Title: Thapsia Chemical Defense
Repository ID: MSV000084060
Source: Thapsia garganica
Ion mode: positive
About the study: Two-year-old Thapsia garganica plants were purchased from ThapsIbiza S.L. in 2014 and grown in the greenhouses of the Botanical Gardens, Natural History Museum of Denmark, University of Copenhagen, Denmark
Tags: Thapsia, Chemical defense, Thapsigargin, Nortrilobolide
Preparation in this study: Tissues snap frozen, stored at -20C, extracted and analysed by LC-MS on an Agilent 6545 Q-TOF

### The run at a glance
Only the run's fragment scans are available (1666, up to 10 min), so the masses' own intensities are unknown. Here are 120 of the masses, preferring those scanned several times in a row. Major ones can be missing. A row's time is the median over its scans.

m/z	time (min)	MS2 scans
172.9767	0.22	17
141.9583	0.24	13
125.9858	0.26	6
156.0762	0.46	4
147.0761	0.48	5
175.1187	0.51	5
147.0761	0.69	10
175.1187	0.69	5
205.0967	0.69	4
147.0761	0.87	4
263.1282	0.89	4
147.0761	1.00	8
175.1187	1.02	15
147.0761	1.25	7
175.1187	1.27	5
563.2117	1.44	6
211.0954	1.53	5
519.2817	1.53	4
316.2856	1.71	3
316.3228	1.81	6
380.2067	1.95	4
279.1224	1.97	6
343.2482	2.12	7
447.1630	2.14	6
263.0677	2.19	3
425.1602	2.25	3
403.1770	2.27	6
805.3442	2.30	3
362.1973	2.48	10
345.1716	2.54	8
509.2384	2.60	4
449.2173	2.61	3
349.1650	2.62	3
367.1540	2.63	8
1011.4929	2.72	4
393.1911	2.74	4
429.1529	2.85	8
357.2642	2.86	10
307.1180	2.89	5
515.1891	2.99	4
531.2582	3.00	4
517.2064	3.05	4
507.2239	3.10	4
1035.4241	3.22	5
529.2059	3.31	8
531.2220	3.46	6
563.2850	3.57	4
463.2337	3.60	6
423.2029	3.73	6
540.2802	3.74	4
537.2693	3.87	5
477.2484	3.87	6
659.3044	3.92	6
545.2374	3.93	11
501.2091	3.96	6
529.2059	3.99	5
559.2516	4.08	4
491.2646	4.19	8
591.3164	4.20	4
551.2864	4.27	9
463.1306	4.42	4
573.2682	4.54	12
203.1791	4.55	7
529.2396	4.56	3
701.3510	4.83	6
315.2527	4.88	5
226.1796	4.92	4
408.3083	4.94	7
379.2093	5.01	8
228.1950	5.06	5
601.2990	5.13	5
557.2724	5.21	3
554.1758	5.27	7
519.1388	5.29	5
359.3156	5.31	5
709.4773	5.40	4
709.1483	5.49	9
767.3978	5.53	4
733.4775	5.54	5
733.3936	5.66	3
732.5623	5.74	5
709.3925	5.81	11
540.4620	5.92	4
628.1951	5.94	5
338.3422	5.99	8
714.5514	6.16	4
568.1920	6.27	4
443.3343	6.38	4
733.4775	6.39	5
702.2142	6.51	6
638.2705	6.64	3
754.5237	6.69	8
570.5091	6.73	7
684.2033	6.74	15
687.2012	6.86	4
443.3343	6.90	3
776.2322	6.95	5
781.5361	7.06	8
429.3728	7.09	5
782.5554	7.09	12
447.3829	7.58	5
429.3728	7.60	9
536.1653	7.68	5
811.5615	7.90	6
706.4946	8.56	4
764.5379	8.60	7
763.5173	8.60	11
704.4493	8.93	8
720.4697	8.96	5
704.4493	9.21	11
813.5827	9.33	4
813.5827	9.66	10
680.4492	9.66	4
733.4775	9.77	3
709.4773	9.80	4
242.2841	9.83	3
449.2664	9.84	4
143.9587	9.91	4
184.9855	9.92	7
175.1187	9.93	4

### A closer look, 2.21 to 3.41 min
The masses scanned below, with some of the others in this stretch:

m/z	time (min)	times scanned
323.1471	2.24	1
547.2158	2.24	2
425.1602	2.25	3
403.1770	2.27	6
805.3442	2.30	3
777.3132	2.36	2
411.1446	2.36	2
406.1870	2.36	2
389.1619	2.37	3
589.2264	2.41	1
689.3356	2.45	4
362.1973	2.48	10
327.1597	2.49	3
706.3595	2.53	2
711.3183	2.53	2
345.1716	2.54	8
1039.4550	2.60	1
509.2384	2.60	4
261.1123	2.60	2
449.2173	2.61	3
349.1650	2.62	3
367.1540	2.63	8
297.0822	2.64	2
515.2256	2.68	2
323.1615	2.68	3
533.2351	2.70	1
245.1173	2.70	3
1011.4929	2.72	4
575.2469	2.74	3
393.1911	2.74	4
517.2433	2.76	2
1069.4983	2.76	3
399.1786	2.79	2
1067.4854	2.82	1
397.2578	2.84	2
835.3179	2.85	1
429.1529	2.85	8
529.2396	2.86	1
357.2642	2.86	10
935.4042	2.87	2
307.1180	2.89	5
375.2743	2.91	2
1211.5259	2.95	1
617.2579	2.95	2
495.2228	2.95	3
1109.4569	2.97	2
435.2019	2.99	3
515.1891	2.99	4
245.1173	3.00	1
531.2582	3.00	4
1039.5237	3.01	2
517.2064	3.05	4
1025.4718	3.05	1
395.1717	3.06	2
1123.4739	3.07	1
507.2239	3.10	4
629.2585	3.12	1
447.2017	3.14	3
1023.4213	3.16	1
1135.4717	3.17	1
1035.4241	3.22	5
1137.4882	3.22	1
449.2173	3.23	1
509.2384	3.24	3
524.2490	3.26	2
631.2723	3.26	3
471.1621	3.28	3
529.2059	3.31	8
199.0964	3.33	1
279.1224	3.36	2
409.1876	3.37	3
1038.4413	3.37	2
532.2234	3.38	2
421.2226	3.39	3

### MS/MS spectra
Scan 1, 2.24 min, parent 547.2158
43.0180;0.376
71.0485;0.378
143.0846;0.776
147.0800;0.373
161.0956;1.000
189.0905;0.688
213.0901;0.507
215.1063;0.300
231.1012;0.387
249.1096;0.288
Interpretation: Ion formula probably C28H35O11+.
Fragment ions: 43.0180 C2H3O+; 71.0485 C4H7O+; 143.0846 C11H11+; 147.0800 C10H11O+; 161.0956 C11H13O+; 189.0905 C12H13O2+; 213.0901 C14H13O2+; 215.1063 C14H15O2+; 231.1012 C14H15O3+

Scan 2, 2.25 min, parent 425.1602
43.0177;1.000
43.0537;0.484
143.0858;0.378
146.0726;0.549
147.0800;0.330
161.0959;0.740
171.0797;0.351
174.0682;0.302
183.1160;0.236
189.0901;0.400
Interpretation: Ion formula probably C24H25O7+.
Fragment ions: 43.0177 C2H3O+; 43.0537 C3H7+; 143.0858 C11H11+; 146.0726 C10H10O+•; 147.0800 C10H11O+; 161.0959 C11H13O+; 171.0797 C12H11O+; 183.1160 C14H15+; 189.0901 C12H13O2+

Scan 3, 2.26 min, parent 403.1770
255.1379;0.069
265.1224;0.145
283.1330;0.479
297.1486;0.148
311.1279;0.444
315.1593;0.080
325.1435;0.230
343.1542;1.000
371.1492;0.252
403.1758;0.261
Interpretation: Ion formula probably C22H27O7+.
Fragment ions: 255.1379 C17H19O2+; 265.1224 C18H17O2+; 283.1330 C18H19O3+; 297.1486 C19H21O3+; 311.1279 C19H19O4+ (C3H8O3 lost); 315.1593 C19H23O4+ (C3H4O3 lost); 325.1435 C20H21O4+ (C2H6O3 lost); 343.1542 C20H23O5+ (C2H4O2 lost); 371.1492 C21H23O6+ (CH4O lost); 403.1758 precursor
Possible structures for C22H26O7 [M+H]+ (probability): C=C1CC23CC1CCC2C12OC(=O)C(C)(C4OC4C1OC(C)=O)C2C3C(=O)OC (0.20); COC(=O)C1C2C3(CCC(OC(C)=O)C2(C)C(=O)O3)C2CCC3=C(C)C(=O)C12C3 (0.09); C=C1CC23CC1(OC(C)=O)CCC2C12CCC(=O)C(C)(C(=O)O1)C2C3C(=O)OC (0.04); something else (0.67)

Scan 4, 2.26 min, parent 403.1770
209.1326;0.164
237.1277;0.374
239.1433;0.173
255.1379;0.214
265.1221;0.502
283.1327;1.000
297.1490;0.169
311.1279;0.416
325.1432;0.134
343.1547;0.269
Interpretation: Probably not a sample metabolite as such: calcium adduct ion, CaC15H36O7Cl+.

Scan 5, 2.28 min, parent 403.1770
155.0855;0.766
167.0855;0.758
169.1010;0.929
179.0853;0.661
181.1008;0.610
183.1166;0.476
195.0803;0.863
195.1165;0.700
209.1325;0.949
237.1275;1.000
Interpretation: Ion formula probably C22H27O7+. Another ion of the same compound would help confirm this.
Fragment ions: 155.0855 C12H11+; 167.0855 C13H11+; 169.1010 C13H13+; 179.0853 C14H11+; 181.1008 C14H13+; 183.1166 C14H15+; 195.0803 C14H11O+; 195.1165 C15H15+; 209.1325 C16H17+; 237.1275 C17H17O+

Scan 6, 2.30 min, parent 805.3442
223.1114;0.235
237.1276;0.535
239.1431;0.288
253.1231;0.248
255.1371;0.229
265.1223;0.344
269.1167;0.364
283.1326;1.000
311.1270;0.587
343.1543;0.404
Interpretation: Ion formula probably C44H53O14+. Another ion of the same compound would help confirm this.
Fragment ions: 223.1114 C16H15O+; 237.1276 C17H17O+; 239.1431 C17H19O+; 253.1231 C17H17O2+; 255.1371 C17H19O2+; 265.1223 C18H17O2+; 269.1167 C17H17O3+; 283.1326 C18H19O3+; 311.1270 C19H19O4+; 343.1543 C20H23O5+

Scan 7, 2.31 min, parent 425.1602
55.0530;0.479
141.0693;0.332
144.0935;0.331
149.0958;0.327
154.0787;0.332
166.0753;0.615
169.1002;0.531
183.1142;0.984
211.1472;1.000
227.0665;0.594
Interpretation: By mass alone: 169.1002 C13H13+, 149.0958 C10H13O+, 141.0693 C11H9+. No confident formula. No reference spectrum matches.

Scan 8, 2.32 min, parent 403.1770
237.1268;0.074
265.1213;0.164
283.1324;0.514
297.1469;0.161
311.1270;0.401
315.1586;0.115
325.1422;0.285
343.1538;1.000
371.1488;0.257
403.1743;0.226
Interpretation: Ion formula probably C22H27O7+.
Fragment ions: 237.1268 C17H17O+; 265.1213 C18H17O2+; 283.1324 C18H19O3+; 297.1469 C19H21O3+; 311.1270 C19H19O4+ (C3H8O3 lost); 315.1586 C19H23O4+ (C3H4O3 lost); 325.1422 C20H21O4+ (C2H6O3 lost); 343.1538 C20H23O5+ (C2H4O2 lost); 371.1488 C21H23O6+ (CH4O lost); 403.1743 precursor
Possible structures for C22H26O7 [M+H]+ (probability): C=C1CC23CC1CCC2C12OC(=O)C(C)(C4OC4C1OC(C)=O)C2C3C(=O)OC (0.20); COC(=O)C1C2C3(CCC(OC(C)=O)C2(C)C(=O)O3)C2CCC3=C(C)C(=O)C12C3 (0.09); C=C1CC23CC1(OC(C)=O)CCC2C12CCC(=O)C(C)(C(=O)O1)C2C3C(=O)OC (0.04); something else (0.67)

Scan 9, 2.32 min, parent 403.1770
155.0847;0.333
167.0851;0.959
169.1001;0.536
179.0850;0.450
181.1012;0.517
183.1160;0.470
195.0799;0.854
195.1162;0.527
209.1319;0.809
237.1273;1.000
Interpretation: Ion formula probably C22H27O7+. Another ion of the same compound would help confirm this.
Fragment ions: 155.0847 C12H11+; 167.0851 C13H11+; 169.1001 C13H13+; 179.0850 C14H11+; 181.1012 C14H13+; 183.1160 C14H15+; 195.0799 C14H11O+; 195.1162 C15H15+; 209.1319 C16H17+; 237.1273 C17H17O+

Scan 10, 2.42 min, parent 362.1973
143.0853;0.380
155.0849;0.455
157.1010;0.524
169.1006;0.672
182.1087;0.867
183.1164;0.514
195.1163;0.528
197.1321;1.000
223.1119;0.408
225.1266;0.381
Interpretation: Probably not a sample metabolite as such: calcium adduct ion, CaC16H34O6+.

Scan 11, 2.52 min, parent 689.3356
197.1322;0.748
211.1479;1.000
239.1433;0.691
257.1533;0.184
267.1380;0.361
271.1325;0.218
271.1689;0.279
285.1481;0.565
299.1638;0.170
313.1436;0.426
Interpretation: Formula candidates: C33H53O15+, score 0.64. If right, neutral C33H52O15, [M+H]+. Under C33H53O15+: assigned ions: 313.1436 C19H21O4+, 299.1638 C19H23O3+, 285.1481 C18H21O3+, 271.1689 C18H23O2+, 271.1325 C17H19O3+, 267.1380 C18H19O2+, 257.1533 C17H21O2+, 239.1433 C17H19O+, 211.1479 C16H19+, 197.1322 C15H17+. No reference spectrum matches.

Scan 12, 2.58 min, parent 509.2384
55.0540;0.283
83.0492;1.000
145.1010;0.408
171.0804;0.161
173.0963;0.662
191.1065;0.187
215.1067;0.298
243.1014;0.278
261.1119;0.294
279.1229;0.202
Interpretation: C26H36O10, [M+H]+: Nortrilobolide or an isomer (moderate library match). CC=C(C)C(=O)OC1CC2C(=C1C)C1OC(=O)C(C)(O)C1(O)C(OC(=O)CCC)CC2(C)OC(C)=O.
Fragment ions: 83.0492 C5H7O+; 145.1010 C11H13+; 171.0804 C12H11O+; 173.0963 C12H13O+; 191.1065 C12H15O2+; 215.1067 C14H15O2+; 243.1014 C15H15O3+; 261.1119 C15H17O4+; 279.1229 C15H19O5+

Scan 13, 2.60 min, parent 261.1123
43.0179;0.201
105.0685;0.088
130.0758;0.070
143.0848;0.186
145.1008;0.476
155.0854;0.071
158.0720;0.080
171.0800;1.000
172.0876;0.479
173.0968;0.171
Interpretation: Ion formula C15H17O4+; adduct and structure open. Possibly formed in the source.
Fragment ions: 43.0179 C2H3O+; 143.0848 C11H11+; 145.1008 C11H13+; 155.0854 C12H11+; 171.0800 C12H11O+ (C3H6O3 lost); 172.0876 C12H12O+•

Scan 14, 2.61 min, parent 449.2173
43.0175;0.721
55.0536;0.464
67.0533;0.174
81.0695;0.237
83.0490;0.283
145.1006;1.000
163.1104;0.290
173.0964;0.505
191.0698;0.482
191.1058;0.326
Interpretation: C24H33O8+; most likely C24H32O8 as [M+H]+. No structure assigned.
Fragment ions: 43.0175 C2H3O+; 55.0536 C4H7+; 67.0533 C5H7+; 81.0695 C6H9+; 83.0490 C5H7O+; 145.1006 C11H13+; 173.0964 C12H13O+; 191.0698 C11H11O3+; 191.1058 C12H15O2+

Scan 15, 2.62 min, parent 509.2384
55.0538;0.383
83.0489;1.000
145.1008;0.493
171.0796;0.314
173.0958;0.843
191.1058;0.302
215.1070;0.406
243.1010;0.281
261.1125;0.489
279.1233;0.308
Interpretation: Level 3: C26H36O10 | [M+H]+ | Nortrilobolide or isomer | CC=C(C)C(=O)OC1CC2C(=C1C)C1OC(=O)C(C)(O)C1(O)C(OC(=O)CCC)CC2(C)OC(C)=O.
Fragment ions: 83.0489 C5H7O+; 145.1008 C11H13+; 171.0796 C12H11O+; 173.0958 C12H13O+; 191.1058 C12H15O2+; 215.1070 C14H15O2+; 243.1010 C15H15O3+; 261.1125 C15H17O4+; 279.1233 C15H19O5+

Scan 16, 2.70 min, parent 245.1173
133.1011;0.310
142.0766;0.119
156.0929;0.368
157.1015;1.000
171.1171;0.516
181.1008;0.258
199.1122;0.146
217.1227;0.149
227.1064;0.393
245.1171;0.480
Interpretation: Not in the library, but it fragments like 3-hydroxy-3,5a,9-trimethyl-3a,4,5,9b-tetrahydrobenzo[g][1]benzofuran-2,8-dione (CC1=C2C3OC(=O)C(C)(O)C3CCC2(C)C=CC1=O) offset by -18.0106 = -H2O. Ion formula C15H17O3+. The link is tentative.
Fragment ions: 142.0766 C11H10+•; 156.0929 C12H12+•; 157.1015 C12H13+ (C3H4O3 lost); 171.1171 C13H15+ (C2H2O3 lost); 181.1008 C14H13+ (CH2O2 + H2O lost); 199.1122 C14H15O+ (CH2O2 lost); 217.1227 C14H17O2+ (CO lost); 227.1064 C15H15O2+ (H2O lost); 245.1171 precursor

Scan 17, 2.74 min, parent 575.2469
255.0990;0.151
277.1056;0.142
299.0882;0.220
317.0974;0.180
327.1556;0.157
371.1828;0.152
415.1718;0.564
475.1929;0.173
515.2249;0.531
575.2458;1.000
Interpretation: C28H40NaO11+; most likely C28H40O11 as [M+Na]+. No structure assigned.
Fragment ions: 255.0990 C14H16NaO3+; 299.0882 C15H16NaO5+; 317.0974 C15H18NaO6+; 327.1556 C18H24NaO4+; 415.1718 C21H28NaO7+; 515.2249 C26H36NaO9+ (C2H4O2 lost); 575.2458 precursor
Possible structures for C28H40O11 [M+Na]+ (probability): CC=C(C)C(=O)OC1C(C)=C2C(C1OC(=O)CCCCC)C(C)(OC(C)=O)CC(O)C1(O)C2OC(=O)C1(C)O (0.38); something else (0.62)

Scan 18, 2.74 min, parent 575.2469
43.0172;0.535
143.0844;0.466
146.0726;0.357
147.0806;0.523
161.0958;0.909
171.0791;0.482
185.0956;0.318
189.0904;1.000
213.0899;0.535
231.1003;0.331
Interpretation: C28H40NaO11+; most likely C28H40O11 as [M+Na]+. No structure assigned. Another ion of the same compound would help confirm this.
Fragment ions: 43.0172 C2H3O+; 143.0844 C11H11+; 146.0726 C10H10O+•; 147.0806 C10H11O+; 161.0958 C11H13O+; 185.0956 C13H13O+; 189.0904 C12H13O2+; 213.0899 C14H13O2+; 231.1003 C14H15O3+

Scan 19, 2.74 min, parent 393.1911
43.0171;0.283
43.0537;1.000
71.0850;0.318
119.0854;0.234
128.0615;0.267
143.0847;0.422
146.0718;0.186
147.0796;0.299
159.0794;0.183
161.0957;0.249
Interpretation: C21H29O7+; most likely C21H28O7 as [M+H]+. No structure assigned.
Fragment ions: 43.0171 C2H3O+; 43.0537 C3H7+; 71.0850 C5H11+; 119.0854 C9H11+; 128.0615 C10H8+•; 143.0847 C11H11+; 146.0718 C10H10O+•; 147.0796 C10H11O+; 159.0794 C11H11O+; 161.0957 C11H13O+

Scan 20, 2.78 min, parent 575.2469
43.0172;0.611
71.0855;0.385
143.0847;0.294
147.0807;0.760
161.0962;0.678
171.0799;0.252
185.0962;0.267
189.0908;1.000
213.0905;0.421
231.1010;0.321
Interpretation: C28H40NaO11+; most likely C28H40O11 as [M+Na]+. No structure assigned. Another ion of the same compound would help confirm this.
Fragment ions: 43.0172 C2H3O+; 71.0855 C5H11+; 143.0847 C11H11+; 147.0807 C10H11O+; 161.0962 C11H13O+; 171.0799 C12H11O+; 185.0962 C13H13O+; 189.0908 C12H13O2+; 213.0905 C14H13O2+; 231.1010 C14H15O3+

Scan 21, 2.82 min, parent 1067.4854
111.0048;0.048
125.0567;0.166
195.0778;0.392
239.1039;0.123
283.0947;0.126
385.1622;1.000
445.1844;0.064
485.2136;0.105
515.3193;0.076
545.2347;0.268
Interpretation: C54H76NaO20+; most likely C27H38O10 as [2M+Na]+. No structure assigned. Another ion of the same compound would help confirm this.
Fragment ions: 111.0048 C3H4NaO3+; 125.0567 C5H10NaO2+; 195.0778 C12H12NaO+; 239.1039 C14H16NaO2+

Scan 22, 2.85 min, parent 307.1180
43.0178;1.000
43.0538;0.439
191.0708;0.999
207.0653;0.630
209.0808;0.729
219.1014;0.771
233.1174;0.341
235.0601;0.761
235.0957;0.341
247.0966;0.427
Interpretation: Ion formula C16H19O6+; adduct and structure open.
Fragment ions: 43.0178 C2H3O+; 43.0538 C3H7+; 191.0708 C11H11O3+; 207.0653 C11H11O4+; 209.0808 C11H13O4+ (C5H6O2 lost); 219.1014 C13H15O3+ (C3H4O3 lost); 233.1174 C14H17O3+ (C2H2O3 lost); 235.0601 C12H11O5+ (C4H8O lost); 235.0957 C13H15O4+ (C3H4O2 lost); 247.0966 C14H15O4+ (C2H4O2 lost)

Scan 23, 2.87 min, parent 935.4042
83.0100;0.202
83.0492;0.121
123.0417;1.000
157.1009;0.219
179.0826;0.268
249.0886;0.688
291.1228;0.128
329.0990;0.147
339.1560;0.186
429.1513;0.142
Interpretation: By mass alone: 157.1009 C12H13+, 83.0492 C5H7O+. No confident formula. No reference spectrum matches.

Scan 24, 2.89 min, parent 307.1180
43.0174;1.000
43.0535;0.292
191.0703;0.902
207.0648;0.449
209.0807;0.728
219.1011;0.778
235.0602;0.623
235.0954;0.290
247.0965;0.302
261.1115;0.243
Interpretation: Ion formula C16H19O6+; adduct and structure open.
Fragment ions: 43.0174 C2H3O+; 43.0535 C3H7+; 191.0703 C11H11O3+; 207.0648 C11H11O4+; 209.0807 C11H13O4+ (C5H6O2 lost); 219.1011 C13H15O3+ (C3H4O3 lost); 235.0602 C12H11O5+ (C4H8O lost); 235.0954 C13H15O4+ (C3H4O2 lost); 247.0965 C14H15O4+ (C2H4O2 lost); 261.1115 C15H17O4+ (CH2O2 lost)

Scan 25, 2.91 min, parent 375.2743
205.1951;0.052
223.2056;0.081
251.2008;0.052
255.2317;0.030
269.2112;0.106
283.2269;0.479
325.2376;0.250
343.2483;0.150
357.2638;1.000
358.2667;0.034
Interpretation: C20H39O6+; most likely C20H38O6 as [M+H]+. No structure assigned.
Fragment ions: 205.1951 C15H25+; 223.2056 C15H27O+; 269.2112 C16H29O3+; 283.2269 C17H31O3+ (C3H8O3 lost); 325.2376 C19H33O4+; 343.2483 C19H35O5+ (CH4O lost); 357.2638 C20H37O5+ (H2O lost)
Possible structures for C20H38O6 [M+H]+ (probability): COC(=O)CCCCCCCCCCCCCCC(=O)OCC(O)CO (in silico) (0.20); something else (0.80)

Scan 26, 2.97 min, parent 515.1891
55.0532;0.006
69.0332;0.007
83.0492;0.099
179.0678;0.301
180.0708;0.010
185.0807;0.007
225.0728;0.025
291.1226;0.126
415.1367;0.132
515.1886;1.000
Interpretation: C25H32NaO10+; most likely C25H32O10 as [M+Na]+. No structure assigned. Likely class: Benzodioxoles.
Fragment ions: 83.0492 C5H7O+; 179.0678 C8H12NaO3+; 225.0728 C9H14NaO5+; 291.1226 C16H19O5+; 515.1886 precursor

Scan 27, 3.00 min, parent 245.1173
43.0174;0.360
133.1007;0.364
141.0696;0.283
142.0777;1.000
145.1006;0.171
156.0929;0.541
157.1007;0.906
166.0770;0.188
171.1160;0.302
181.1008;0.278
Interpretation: Ion formula C15H17O3+; adduct and structure open.
Fragment ions: 43.0174 C2H3O+; 133.1007 C10H13+; 141.0696 C11H9+; 142.0777 C11H10+•; 145.1006 C11H13+; 156.0929 C12H12+•; 157.1007 C12H13+ (C3H4O3 lost); 166.0770 C13H10+•; 171.1160 C13H15+ (C2H2O3 lost); 181.1008 C14H13+ (CH2O2 + H2O lost)

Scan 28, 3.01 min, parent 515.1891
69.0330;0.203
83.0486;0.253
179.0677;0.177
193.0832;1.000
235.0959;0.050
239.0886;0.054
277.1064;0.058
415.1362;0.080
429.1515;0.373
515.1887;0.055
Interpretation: C25H32NaO10+; most likely C25H32O10 as [M+Na]+. No structure assigned.
Fragment ions: 69.0330 C4H5O+; 83.0486 C5H7O+; 179.0677 C8H12NaO3+; 193.0832 C9H14NaO3+; 235.0959 C13H15O4+; 239.0886 C10H16NaO5+; 277.1064 C15H17O5+; 515.1887 precursor

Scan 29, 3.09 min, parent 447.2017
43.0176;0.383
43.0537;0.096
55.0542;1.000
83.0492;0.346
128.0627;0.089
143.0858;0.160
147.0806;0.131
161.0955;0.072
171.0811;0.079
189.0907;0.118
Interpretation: C24H31O8+; most likely C24H30O8 as [M+H]+. No structure assigned.
Fragment ions: 43.0176 C2H3O+; 43.0537 C3H7+; 55.0542 C4H7+; 83.0492 C5H7O+; 143.0858 C11H11+; 147.0806 C10H11O+; 161.0955 C11H13O+; 171.0811 C12H11O+; 189.0907 C12H13O2+

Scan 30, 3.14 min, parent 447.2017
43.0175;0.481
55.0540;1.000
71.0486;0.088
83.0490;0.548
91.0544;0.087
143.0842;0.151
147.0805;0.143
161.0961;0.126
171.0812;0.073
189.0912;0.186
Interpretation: C24H31O8+; most likely C24H30O8 as [M+H]+. No structure assigned.
Fragment ions: 43.0175 C2H3O+; 55.0540 C4H7+; 71.0486 C4H7O+; 83.0490 C5H7O+; 91.0544 C7H7+; 147.0805 C10H11O+; 161.0961 C11H13O+; 189.0912 C12H13O2+

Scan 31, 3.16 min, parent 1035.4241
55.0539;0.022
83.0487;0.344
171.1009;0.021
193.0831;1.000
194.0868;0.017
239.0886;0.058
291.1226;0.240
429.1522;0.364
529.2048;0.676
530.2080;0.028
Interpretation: Ion formula C52H68NaO20+; adduct and structure open.
Fragment ions: 83.0487 C5H7O+; 193.0831 C9H14NaO3+; 239.0886 C10H16NaO5+; 291.1226 C16H19O5+

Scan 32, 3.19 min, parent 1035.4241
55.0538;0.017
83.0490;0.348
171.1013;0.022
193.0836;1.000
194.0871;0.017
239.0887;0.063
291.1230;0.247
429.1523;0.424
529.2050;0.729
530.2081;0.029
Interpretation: Ion formula C52H68NaO20+; adduct and structure open.
Fragment ions: 83.0490 C5H7O+; 193.0836 C9H14NaO3+; 239.0887 C10H16NaO5+; 291.1230 C16H19O5+

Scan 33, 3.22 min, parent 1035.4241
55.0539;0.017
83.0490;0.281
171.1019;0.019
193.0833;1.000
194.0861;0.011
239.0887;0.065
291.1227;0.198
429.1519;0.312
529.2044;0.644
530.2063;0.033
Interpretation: Ion formula C52H68NaO20+; adduct and structure open.
Fragment ions: 83.0490 C5H7O+; 193.0833 C9H14NaO3+; 239.0887 C10H16NaO5+; 291.1227 C16H19O5+

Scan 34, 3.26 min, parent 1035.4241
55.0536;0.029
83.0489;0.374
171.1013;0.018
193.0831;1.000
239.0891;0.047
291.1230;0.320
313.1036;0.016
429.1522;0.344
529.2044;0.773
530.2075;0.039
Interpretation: Ion formula C52H68NaO20+; adduct and structure open. Likely class: Benzodioxoles.
Fragment ions: 83.0489 C5H7O+; 193.0831 C9H14NaO3+; 239.0891 C10H16NaO5+; 291.1230 C16H19O5+

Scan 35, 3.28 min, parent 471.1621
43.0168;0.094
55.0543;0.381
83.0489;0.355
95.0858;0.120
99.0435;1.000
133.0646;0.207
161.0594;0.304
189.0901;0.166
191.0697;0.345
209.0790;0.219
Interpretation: Ion formula probably C23H28NaO9+.
Fragment ions: 43.0168 C2H3O+; 55.0543 C4H7+; 83.0489 C5H7O+; 95.0858 C7H11+; 99.0435 C5H7O2+; 133.0646 C9H9O+; 161.0594 C10H9O2+; 189.0901 C12H13O2+; 191.0697 C11H11O3+; 209.0790 C9H14NaO4+
Possible structures for C23H28O9 [M+Na]+ (probability): CC=C(C)C(=O)OC(c1cc(OC)c2c(c1)OCO2)C(C)OC(=O)C(C)=C(C)OC(C)=O (in silico) (0.08); longipilin acetate, C=C1C(=O)OC2C1C(OC(=O)C(C)=CC)C(OC(C)=O)C(C(=O)OC)=CCCC1(C)OC21 (0.06); something else (0.86)

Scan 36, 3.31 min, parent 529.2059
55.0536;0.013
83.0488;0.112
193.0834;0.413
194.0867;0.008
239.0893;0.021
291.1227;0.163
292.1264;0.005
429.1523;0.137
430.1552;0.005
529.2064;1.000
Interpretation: [M+Na]+ of C26H34O10, probably Neohelmanthicin A, CC=C(C)C(=O)OC(c1cc(OC)c2c(c1)OCO2)C(C)OC(=O)C(C)(O)C(C)OC(=O)C(C)=CC.
Fragment ions: 83.0488 C5H7O+; 193.0834 C9H14NaO3+; 239.0893 C10H16NaO5+; 291.1227 C16H19O5+; 529.2064 precursor
Possible structures for C26H34O10 [M+Na]+ (probability): Neohelmanthicin A, CC=C(C)C(=O)OC(c1cc(OC)c2c(c1)OCO2)C(C)OC(=O)C(C)(O)C(C)OC(=O)C(C)=CC (0.73); CC=C(C)C(=O)OC(c1cc(OC)c2c(c1)OCO2)C(C)OC(=O)C(C)(OC(=O)C(C)=CC)C(C)O (0.03); something else (0.24)

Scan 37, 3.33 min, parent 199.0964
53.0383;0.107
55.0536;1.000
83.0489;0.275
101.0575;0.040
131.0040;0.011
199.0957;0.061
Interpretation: Ion formula C10H15O4+; adduct and structure open. Possibly formed in the source.
Fragment ions: 53.0383 C4H5+; 55.0536 C4H7+; 83.0489 C5H7O+; 199.0957 precursor

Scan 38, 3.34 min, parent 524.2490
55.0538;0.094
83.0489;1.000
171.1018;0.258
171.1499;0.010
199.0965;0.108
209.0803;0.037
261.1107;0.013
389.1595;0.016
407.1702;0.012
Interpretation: Elutes with scan 36, and the two masses fit one molecule, C26H34O10, as [M+Na]+ there and [M+NH4]+ here. The ion is then C26H38NO10+.
Fragment ions: 55.0538 C4H7+; 83.0489 C5H7O+; 171.1018 C9H15O3+; 199.0965 C10H15O4+
Possible structures for C26H34O10 [M+NH4]+ (probability): Neohelmanthicin A, CC=C(C)C(=O)OC(c1cc(OC)c2c(c1)OCO2)C(C)OC(=O)C(C)(O)C(C)OC(=O)C(C)=CC (0.42); something else (0.58)

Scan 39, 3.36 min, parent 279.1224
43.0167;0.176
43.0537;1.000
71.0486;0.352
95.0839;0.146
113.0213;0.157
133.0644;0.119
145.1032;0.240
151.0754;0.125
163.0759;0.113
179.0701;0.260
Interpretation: Ion formula C15H19O5+; adduct and structure open. Possibly formed in the source.
Fragment ions: 43.0537 C3H7+; 71.0486 C4H7O+; 133.0644 C9H9O+; 151.0754 C9H11O2+; 163.0759 C10H11O2+; 179.0701 C10H11O3+

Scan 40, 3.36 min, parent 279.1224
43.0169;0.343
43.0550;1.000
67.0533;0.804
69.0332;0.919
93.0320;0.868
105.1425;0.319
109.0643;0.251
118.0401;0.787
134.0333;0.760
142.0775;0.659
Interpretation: Ion formula probably C15H19O5+. Possibly formed in the source.
Fragment ions: 43.0169 C2H3O+; 43.0550 C3H7+; 67.0533 C5H7+; 69.0332 C4H5O+; 109.0643 C7H9O+; 118.0401 C8H6O+•; 142.0775 C11H10+•

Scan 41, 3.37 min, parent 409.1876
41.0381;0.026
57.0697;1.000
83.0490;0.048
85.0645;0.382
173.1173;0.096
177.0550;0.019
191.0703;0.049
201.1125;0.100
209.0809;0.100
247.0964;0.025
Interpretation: Ion formula probably C21H29O8+.
Fragment ions: 57.0697 C4H9+; 83.0490 C5H7O+; 85.0645 C5H9O+; 173.1173 C9H17O3+; 191.0703 C11H11O3+; 201.1125 C10H17O4+; 209.0809 C11H13O4+

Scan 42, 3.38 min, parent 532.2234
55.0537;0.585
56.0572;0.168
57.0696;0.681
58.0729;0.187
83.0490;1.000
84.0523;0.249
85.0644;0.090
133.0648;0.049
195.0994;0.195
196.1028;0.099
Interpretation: Tentatively CC=C(C)C(=O)OC(c1cc(OC)c2c(c1)OCO2)C(C)OC(=O)C(C)(O)C(C)OC(=O)CC(C)C or a related isomer (C26H36O10, [M+Na]+). The selected precursor is its M+1 isotope peak.

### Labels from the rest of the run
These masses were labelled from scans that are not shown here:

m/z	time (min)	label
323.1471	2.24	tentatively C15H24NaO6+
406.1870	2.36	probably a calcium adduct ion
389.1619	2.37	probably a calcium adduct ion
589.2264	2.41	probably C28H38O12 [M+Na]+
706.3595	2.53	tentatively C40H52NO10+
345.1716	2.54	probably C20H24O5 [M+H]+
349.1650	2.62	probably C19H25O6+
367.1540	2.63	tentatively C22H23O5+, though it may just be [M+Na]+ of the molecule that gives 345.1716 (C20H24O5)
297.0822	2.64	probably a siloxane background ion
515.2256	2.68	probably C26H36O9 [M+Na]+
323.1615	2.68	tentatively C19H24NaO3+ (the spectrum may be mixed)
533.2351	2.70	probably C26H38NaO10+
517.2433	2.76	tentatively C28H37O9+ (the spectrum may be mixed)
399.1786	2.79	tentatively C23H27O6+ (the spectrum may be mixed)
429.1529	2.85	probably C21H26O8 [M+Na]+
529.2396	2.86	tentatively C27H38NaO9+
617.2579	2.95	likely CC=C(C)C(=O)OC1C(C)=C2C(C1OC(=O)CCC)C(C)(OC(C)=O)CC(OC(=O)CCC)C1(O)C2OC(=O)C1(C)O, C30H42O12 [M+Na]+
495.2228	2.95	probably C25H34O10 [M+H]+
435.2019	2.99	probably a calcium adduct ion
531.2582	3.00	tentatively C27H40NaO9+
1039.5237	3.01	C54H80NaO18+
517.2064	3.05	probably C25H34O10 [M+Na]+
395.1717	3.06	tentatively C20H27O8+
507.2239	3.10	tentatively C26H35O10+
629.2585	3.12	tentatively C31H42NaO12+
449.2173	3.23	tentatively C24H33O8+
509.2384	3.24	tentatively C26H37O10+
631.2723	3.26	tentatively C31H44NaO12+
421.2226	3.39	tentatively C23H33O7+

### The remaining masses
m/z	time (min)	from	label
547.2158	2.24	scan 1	tentatively C28H35O11+
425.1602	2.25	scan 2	tentatively C24H25O7+
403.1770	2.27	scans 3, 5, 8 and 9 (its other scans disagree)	tentatively C22H27O7+
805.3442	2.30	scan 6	tentatively C44H53O14+
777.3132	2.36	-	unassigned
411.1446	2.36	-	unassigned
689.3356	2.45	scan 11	unassigned
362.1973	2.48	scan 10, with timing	probably [M+NH4]+ of the molecule that gives 345.1716 (C20H24O5)
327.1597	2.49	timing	probably [M+H-H2O]+ of the molecule that gives 345.1716 (C20H24O5)
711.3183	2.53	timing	probably [2M+Na]+ of the molecule that gives 345.1716 (C20H24O5)
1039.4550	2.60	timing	probably [2M+Na]+ of the molecule that gives 509.2384 (tentatively Nortrilobolide or an isomer)
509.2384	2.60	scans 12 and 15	tentatively Nortrilobolide or an isomer, C26H36O10 [M+H]+
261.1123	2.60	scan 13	C15H17O4+
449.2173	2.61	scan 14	probably C24H32O8 [M+H]+
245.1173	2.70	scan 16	C15H17O3+
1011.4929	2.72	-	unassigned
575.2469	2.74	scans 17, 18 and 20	probably C28H40O11 [M+Na]+
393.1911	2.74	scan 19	probably C21H28O7 [M+H]+
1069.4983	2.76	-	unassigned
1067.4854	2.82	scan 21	probably C27H38O10 [2M+Na]+
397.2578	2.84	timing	probably [M+Na]+ of the molecule that gives 375.2743 (C20H38O6)
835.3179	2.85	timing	probably [2M+Na]+ of the molecule that gives 429.1529 (C21H26O8)
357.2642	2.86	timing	probably [M+H-H2O]+ of the molecule that gives 375.2743 (C20H38O6)
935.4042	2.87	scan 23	unassigned
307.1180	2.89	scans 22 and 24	C16H19O6+
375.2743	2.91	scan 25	probably C20H38O6 [M+H]+
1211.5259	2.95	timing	probably [2M+Na]+ of the molecule that gives 617.2579 (C30H42O12)
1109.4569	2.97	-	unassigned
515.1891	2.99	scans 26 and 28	probably C25H32O10 [M+Na]+
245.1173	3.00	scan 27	C15H17O3+
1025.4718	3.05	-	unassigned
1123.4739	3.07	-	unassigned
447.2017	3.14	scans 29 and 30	probably C24H30O8 [M+H]+
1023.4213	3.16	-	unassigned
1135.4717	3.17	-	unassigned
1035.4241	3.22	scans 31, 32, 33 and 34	C52H68NaO20+
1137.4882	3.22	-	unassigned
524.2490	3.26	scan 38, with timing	probably [M+NH4]+ of the molecule that gives 529.2059 (likely Neohelmanthicin A)
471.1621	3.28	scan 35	tentatively C23H28NaO9+
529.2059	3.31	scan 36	likely Neohelmanthicin A, C26H34O10 [M+Na]+
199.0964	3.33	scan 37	C10H15O4+
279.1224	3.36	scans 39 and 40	C15H19O5+
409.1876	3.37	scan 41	tentatively C21H29O8+
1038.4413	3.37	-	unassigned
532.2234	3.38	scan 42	perhaps an isotope peak of C26H36NaO10+

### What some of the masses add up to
- At 2.54 min, 4 masses probably come from one molecule, C20H24O5: 345.1716 [M+H]+, 362.1973 [M+NH4]+, 327.1597 [M+H-H2O]+ and 711.3183 [2M+Na]+.
- At 2.60 min, 2 masses probably come from one molecule, tentatively Nortrilobolide or an isomer (C26H36O10): 509.2384 [M+H]+ and 1039.4550 [2M+Na]+.
- At 2.85 min, 2 masses probably come from one molecule, C21H26O8: 429.1529 [M+Na]+ and 835.3179 [2M+Na]+.
- At 2.91 min, 3 masses probably come from one molecule, C20H38O6: 375.2743 [M+H]+, 397.2578 [M+Na]+ and 357.2642 [M+H-H2O]+.
- At 2.95 min, 2 masses probably come from one molecule, likely CC=C(C)C(=O)OC1C(C)=C2C(C1OC(=O)CCC)C(C)(OC(C)=O)CC(OC(=O)CCC)C1(O)C2OC(=O)C1(C)O (C30H42O12): 617.2579 [M+Na]+ and 1211.5259 [2M+Na]+.
- At 3.31 min, 2 masses probably come from one molecule, likely Neohelmanthicin A (C26H34O10): 529.2059 [M+Na]+ and 524.2490 [M+NH4]+.